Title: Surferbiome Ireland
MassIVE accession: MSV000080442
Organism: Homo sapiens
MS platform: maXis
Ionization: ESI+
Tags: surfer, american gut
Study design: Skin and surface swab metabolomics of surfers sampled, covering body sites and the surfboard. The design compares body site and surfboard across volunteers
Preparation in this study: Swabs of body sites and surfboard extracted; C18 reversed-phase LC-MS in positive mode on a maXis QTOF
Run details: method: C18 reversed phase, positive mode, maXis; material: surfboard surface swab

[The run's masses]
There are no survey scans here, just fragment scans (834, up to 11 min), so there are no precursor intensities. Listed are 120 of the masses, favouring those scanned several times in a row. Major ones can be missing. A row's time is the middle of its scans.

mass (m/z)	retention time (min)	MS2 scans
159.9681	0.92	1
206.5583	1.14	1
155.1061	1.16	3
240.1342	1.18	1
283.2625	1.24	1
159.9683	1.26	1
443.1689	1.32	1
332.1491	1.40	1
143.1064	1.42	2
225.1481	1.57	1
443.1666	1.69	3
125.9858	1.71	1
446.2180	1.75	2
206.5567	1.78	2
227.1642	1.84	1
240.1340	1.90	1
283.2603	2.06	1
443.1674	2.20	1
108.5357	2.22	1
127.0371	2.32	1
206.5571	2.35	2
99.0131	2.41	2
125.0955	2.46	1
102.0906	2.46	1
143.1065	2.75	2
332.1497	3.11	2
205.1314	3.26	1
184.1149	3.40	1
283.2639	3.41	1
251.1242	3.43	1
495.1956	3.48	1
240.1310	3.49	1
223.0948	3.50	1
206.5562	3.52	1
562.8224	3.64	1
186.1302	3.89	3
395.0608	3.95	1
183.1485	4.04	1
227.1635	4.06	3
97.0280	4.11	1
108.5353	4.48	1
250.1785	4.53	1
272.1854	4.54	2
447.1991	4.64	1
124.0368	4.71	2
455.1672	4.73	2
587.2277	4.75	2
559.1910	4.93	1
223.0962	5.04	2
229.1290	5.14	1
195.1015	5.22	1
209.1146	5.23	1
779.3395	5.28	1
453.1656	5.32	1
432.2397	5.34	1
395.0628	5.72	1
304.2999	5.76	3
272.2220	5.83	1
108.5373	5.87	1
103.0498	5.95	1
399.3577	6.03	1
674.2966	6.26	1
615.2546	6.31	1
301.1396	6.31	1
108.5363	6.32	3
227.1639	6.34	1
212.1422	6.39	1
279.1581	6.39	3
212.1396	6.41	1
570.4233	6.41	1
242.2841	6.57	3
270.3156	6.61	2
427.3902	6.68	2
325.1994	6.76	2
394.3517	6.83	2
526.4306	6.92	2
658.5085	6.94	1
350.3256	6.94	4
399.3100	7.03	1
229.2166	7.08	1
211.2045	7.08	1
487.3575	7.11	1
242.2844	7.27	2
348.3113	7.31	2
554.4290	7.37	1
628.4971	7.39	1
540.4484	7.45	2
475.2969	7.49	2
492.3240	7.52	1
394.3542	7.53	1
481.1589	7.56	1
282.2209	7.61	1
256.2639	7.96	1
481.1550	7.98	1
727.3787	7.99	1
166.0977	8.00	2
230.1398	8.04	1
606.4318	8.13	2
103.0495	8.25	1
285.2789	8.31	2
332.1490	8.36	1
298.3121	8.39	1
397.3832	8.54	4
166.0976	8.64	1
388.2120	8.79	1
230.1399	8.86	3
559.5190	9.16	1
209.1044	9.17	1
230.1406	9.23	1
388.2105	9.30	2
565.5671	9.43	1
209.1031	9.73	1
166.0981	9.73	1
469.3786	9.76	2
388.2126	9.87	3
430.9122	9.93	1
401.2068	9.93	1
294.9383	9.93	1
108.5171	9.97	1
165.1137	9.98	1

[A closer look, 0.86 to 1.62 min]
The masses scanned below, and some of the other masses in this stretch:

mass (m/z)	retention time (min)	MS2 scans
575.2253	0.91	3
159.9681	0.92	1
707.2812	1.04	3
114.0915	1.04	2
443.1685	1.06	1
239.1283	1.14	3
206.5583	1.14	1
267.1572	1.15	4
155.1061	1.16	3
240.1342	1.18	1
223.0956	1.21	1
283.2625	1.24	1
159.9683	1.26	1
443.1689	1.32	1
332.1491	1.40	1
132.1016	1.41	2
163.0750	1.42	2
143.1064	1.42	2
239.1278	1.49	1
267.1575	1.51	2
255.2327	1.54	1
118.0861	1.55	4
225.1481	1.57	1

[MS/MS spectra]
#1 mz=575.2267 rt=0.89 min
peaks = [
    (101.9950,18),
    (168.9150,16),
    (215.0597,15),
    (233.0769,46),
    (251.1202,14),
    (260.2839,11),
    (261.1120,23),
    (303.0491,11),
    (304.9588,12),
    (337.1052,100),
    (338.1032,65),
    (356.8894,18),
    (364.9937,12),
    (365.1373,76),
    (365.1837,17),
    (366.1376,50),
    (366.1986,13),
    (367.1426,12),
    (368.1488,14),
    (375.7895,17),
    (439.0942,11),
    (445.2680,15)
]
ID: Ion formula probably C31H36NaO9+. This scan alone may not settle the call.

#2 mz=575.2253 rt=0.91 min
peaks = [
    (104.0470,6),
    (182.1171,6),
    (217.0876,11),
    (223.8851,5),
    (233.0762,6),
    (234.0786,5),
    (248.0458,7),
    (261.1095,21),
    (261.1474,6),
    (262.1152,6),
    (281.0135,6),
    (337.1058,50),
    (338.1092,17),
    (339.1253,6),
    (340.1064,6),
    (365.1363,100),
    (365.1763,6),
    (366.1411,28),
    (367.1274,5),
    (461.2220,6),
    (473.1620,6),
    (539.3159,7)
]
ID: C31H36NaO9+; most likely C31H36O9 as [M+Na]+. No structure assigned. This scan alone may not settle the call.
Peak assignments: 473.1620 C28H25O7+; 261.1095 C13H18NaO4+

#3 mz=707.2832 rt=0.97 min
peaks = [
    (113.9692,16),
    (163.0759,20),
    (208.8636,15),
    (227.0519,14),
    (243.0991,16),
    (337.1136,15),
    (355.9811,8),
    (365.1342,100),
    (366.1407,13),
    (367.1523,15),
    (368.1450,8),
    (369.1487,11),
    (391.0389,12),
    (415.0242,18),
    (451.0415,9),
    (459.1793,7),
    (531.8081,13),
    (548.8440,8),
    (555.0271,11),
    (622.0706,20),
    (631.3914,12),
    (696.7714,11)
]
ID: [2M+Na]+ of C20H22O5; a weak lead is Di(propylene glycol) dibenzoate, CC(COCC(C)OC(=O)c1ccccc1)OC(=O)c1ccccc1 or something close to it. Another ion of the same compound would help confirm this.
Peak assignments: 369.1487 C25H21O3+; 366.1407 C29H18+•; 337.1136 C13H21O10+; 243.0991 C13H16NaO3+; 227.0519 C8H12NaO6+; 163.0759 C10H11O2+

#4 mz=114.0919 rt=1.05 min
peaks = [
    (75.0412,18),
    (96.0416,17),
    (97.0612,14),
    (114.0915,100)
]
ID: Ion formula probably C6H12NO+.

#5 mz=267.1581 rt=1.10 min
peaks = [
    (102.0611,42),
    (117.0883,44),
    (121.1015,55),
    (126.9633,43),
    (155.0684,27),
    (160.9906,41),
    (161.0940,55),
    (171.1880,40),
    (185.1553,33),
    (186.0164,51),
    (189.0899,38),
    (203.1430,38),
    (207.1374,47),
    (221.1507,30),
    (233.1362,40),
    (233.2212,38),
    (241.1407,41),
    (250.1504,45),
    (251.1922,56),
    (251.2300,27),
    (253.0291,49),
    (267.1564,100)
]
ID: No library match. Formula: undetermined. Neutral losses: C2H4O2 to 207.1374. Low-mass fragments fit 121.1015 C9H13+.

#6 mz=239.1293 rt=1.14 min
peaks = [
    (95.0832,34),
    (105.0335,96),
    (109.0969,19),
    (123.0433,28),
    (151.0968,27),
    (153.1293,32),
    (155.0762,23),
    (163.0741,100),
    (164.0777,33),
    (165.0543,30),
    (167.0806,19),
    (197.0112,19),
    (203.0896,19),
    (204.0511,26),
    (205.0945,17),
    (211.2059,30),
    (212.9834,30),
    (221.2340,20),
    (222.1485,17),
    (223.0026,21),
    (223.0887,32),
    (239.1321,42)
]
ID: Ion formula probably C13H19O4+. This scan alone may not settle the call. Much of the strong signal is not assigned to this ion.

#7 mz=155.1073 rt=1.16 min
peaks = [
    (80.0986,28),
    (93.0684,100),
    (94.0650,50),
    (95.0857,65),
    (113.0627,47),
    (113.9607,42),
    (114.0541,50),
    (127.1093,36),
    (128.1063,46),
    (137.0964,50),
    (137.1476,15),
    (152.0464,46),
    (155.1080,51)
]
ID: C9H15O2+; most likely C9H14O2 as [M+H]+. No structure assigned. Much of the strong signal is not assigned to this ion.

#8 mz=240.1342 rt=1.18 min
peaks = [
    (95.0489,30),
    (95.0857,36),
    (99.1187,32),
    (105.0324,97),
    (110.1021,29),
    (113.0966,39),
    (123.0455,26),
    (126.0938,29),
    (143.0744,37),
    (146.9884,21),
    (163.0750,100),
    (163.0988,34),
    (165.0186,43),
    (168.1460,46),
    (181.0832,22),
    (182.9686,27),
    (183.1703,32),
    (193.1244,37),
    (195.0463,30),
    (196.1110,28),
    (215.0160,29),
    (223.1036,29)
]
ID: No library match. Formula: undetermined. Low-mass fragments fit 113.0966 C7H13O+, 95.0857 C7H11+.

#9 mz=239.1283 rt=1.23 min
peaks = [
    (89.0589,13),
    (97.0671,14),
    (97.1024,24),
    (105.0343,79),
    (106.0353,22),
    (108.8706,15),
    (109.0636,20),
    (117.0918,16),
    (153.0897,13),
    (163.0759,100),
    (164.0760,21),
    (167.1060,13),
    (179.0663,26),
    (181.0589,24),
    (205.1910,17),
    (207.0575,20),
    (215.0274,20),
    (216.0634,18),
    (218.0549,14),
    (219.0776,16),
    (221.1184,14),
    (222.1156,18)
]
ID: C13H19O4+; most likely C13H18O4 as [M+H]+. No structure assigned.

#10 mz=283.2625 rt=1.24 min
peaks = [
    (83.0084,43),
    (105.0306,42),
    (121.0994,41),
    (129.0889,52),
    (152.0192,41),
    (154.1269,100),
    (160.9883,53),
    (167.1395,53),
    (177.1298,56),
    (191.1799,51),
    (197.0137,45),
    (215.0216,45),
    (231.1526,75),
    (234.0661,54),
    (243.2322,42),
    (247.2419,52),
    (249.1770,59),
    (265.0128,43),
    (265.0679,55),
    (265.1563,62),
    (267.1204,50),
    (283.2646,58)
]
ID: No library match. Formula: undetermined. Neutral losses: 2 H2O to 247.2419.

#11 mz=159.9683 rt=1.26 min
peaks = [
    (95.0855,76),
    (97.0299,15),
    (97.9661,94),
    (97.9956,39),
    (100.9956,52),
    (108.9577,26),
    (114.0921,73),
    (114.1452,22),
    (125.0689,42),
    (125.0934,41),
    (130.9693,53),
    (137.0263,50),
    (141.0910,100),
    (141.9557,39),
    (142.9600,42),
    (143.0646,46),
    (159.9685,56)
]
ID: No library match. Formula: undetermined.

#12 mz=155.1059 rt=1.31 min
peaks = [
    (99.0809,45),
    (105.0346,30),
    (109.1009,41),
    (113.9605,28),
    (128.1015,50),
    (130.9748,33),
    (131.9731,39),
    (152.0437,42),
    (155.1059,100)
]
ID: The ion is C9H15O2+. This scan alone may not settle the call. Much of the strong signal is not assigned to this ion.

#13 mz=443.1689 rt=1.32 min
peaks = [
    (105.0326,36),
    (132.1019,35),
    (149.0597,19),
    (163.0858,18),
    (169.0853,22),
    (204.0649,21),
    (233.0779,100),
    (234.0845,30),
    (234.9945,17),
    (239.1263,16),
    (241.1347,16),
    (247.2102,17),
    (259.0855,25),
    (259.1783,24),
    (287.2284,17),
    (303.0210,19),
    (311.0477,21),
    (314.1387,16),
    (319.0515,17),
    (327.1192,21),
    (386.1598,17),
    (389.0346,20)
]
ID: Ion formula probably C22H28NaO8+. This scan alone may not settle the call. Much of the strong signal is not assigned to this ion.

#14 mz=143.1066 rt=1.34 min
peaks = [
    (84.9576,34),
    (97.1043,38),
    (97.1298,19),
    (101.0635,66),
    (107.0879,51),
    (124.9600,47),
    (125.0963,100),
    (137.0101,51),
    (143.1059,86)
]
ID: C8H15O2+; most likely C8H14O2 as [M+H]+. No structure assigned.

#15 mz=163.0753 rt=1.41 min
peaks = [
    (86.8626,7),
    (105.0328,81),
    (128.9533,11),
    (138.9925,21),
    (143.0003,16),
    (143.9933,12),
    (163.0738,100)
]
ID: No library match. Formula candidates: C10H11O2+ 0.48.

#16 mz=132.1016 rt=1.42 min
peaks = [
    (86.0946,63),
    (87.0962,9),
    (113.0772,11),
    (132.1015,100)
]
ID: Ion formula probably C6H14NO2+.

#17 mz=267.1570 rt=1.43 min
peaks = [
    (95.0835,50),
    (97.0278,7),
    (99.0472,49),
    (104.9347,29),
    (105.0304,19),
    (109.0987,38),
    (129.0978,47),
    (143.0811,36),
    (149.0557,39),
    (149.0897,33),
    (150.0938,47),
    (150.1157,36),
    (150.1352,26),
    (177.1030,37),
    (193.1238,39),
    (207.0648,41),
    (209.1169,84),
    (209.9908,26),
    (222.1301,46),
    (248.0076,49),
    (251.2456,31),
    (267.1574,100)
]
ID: C13H24NaO4+; most likely C13H24O4 as [M+Na]+. No structure assigned. Much of the strong signal is not assigned to this ion.

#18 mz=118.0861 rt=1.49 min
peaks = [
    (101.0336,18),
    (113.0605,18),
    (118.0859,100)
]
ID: Ion formula probably C5H12NO2+. This scan alone may not settle the call.

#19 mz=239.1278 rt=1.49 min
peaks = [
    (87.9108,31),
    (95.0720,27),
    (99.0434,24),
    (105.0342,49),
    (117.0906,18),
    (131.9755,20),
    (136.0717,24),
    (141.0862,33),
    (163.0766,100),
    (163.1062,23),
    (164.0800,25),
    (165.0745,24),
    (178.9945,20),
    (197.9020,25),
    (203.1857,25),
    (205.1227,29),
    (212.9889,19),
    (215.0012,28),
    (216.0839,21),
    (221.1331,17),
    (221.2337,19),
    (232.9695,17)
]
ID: C13H19O4+; most likely C13H18O4 as [M+H]+. No structure assigned. Much of the strong signal is not assigned to this ion.

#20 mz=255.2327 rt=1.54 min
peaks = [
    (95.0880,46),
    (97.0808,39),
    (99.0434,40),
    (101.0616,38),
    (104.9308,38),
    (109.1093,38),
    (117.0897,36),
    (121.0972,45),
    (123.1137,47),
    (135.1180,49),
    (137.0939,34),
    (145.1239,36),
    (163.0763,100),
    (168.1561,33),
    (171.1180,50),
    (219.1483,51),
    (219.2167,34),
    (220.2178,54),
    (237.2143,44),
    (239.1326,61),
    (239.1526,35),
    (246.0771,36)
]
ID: Ion formula probably C16H31O2+. Much of the strong signal is not assigned to this ion.

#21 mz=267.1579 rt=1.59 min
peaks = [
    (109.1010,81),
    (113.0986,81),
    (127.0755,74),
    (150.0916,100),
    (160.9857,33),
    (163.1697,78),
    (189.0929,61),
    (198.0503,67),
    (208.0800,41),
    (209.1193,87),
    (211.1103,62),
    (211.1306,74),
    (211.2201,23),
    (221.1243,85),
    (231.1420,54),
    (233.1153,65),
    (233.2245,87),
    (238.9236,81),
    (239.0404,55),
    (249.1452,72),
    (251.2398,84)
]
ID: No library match. Formula: undetermined. Low-mass fragments fit 109.1010 C8H13+.

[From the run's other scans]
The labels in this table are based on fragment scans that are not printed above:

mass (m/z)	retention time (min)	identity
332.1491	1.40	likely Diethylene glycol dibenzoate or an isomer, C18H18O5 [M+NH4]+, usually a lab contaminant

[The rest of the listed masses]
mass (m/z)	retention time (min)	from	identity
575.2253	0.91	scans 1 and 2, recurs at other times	probably C31H36O9 [M+Na]+ (perhaps background, or a peak's tail)
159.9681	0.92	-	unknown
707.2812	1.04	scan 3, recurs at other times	tentatively Di(propylene glycol) dibenzoate or an isomer, C20H22O5 [2M+Na]+, usually a lab contaminant (perhaps background, or a peak's tail)
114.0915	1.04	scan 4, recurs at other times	tentatively C6H12NO+ (perhaps background, or a peak's tail)
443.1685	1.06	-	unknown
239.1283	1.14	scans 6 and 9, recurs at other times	probably C13H18O4 [M+H]+ (perhaps background, or a peak's tail)
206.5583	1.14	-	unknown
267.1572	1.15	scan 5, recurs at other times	unknown (perhaps background, or a peak's tail)
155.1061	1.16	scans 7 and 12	probably C9H14O2 [M+H]+ (the spectrum may be mixed)
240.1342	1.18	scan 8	unknown
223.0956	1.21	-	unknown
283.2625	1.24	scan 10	unknown
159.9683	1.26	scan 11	unknown
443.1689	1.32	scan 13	tentatively C22H28NaO8+ (the spectrum may be mixed)
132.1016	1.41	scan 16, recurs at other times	tentatively C6H14NO2+ (perhaps background, or a peak's tail)
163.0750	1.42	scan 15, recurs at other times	unknown (perhaps background, or a peak's tail)
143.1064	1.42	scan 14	probably C8H14O2 [M+H]+
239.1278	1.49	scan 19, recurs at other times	probably C13H18O4 [M+H]+ (the spectrum may be mixed) (perhaps background, or a peak's tail)
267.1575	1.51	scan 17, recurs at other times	probably C13H24O4 [M+Na]+ (the spectrum may be mixed) (perhaps background, or a peak's tail)
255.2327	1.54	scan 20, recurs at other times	tentatively C16H31O2+ (the spectrum may be mixed) (perhaps background, or a peak's tail)
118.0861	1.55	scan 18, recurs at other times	tentatively C5H12NO2+ (perhaps background, or a peak's tail)
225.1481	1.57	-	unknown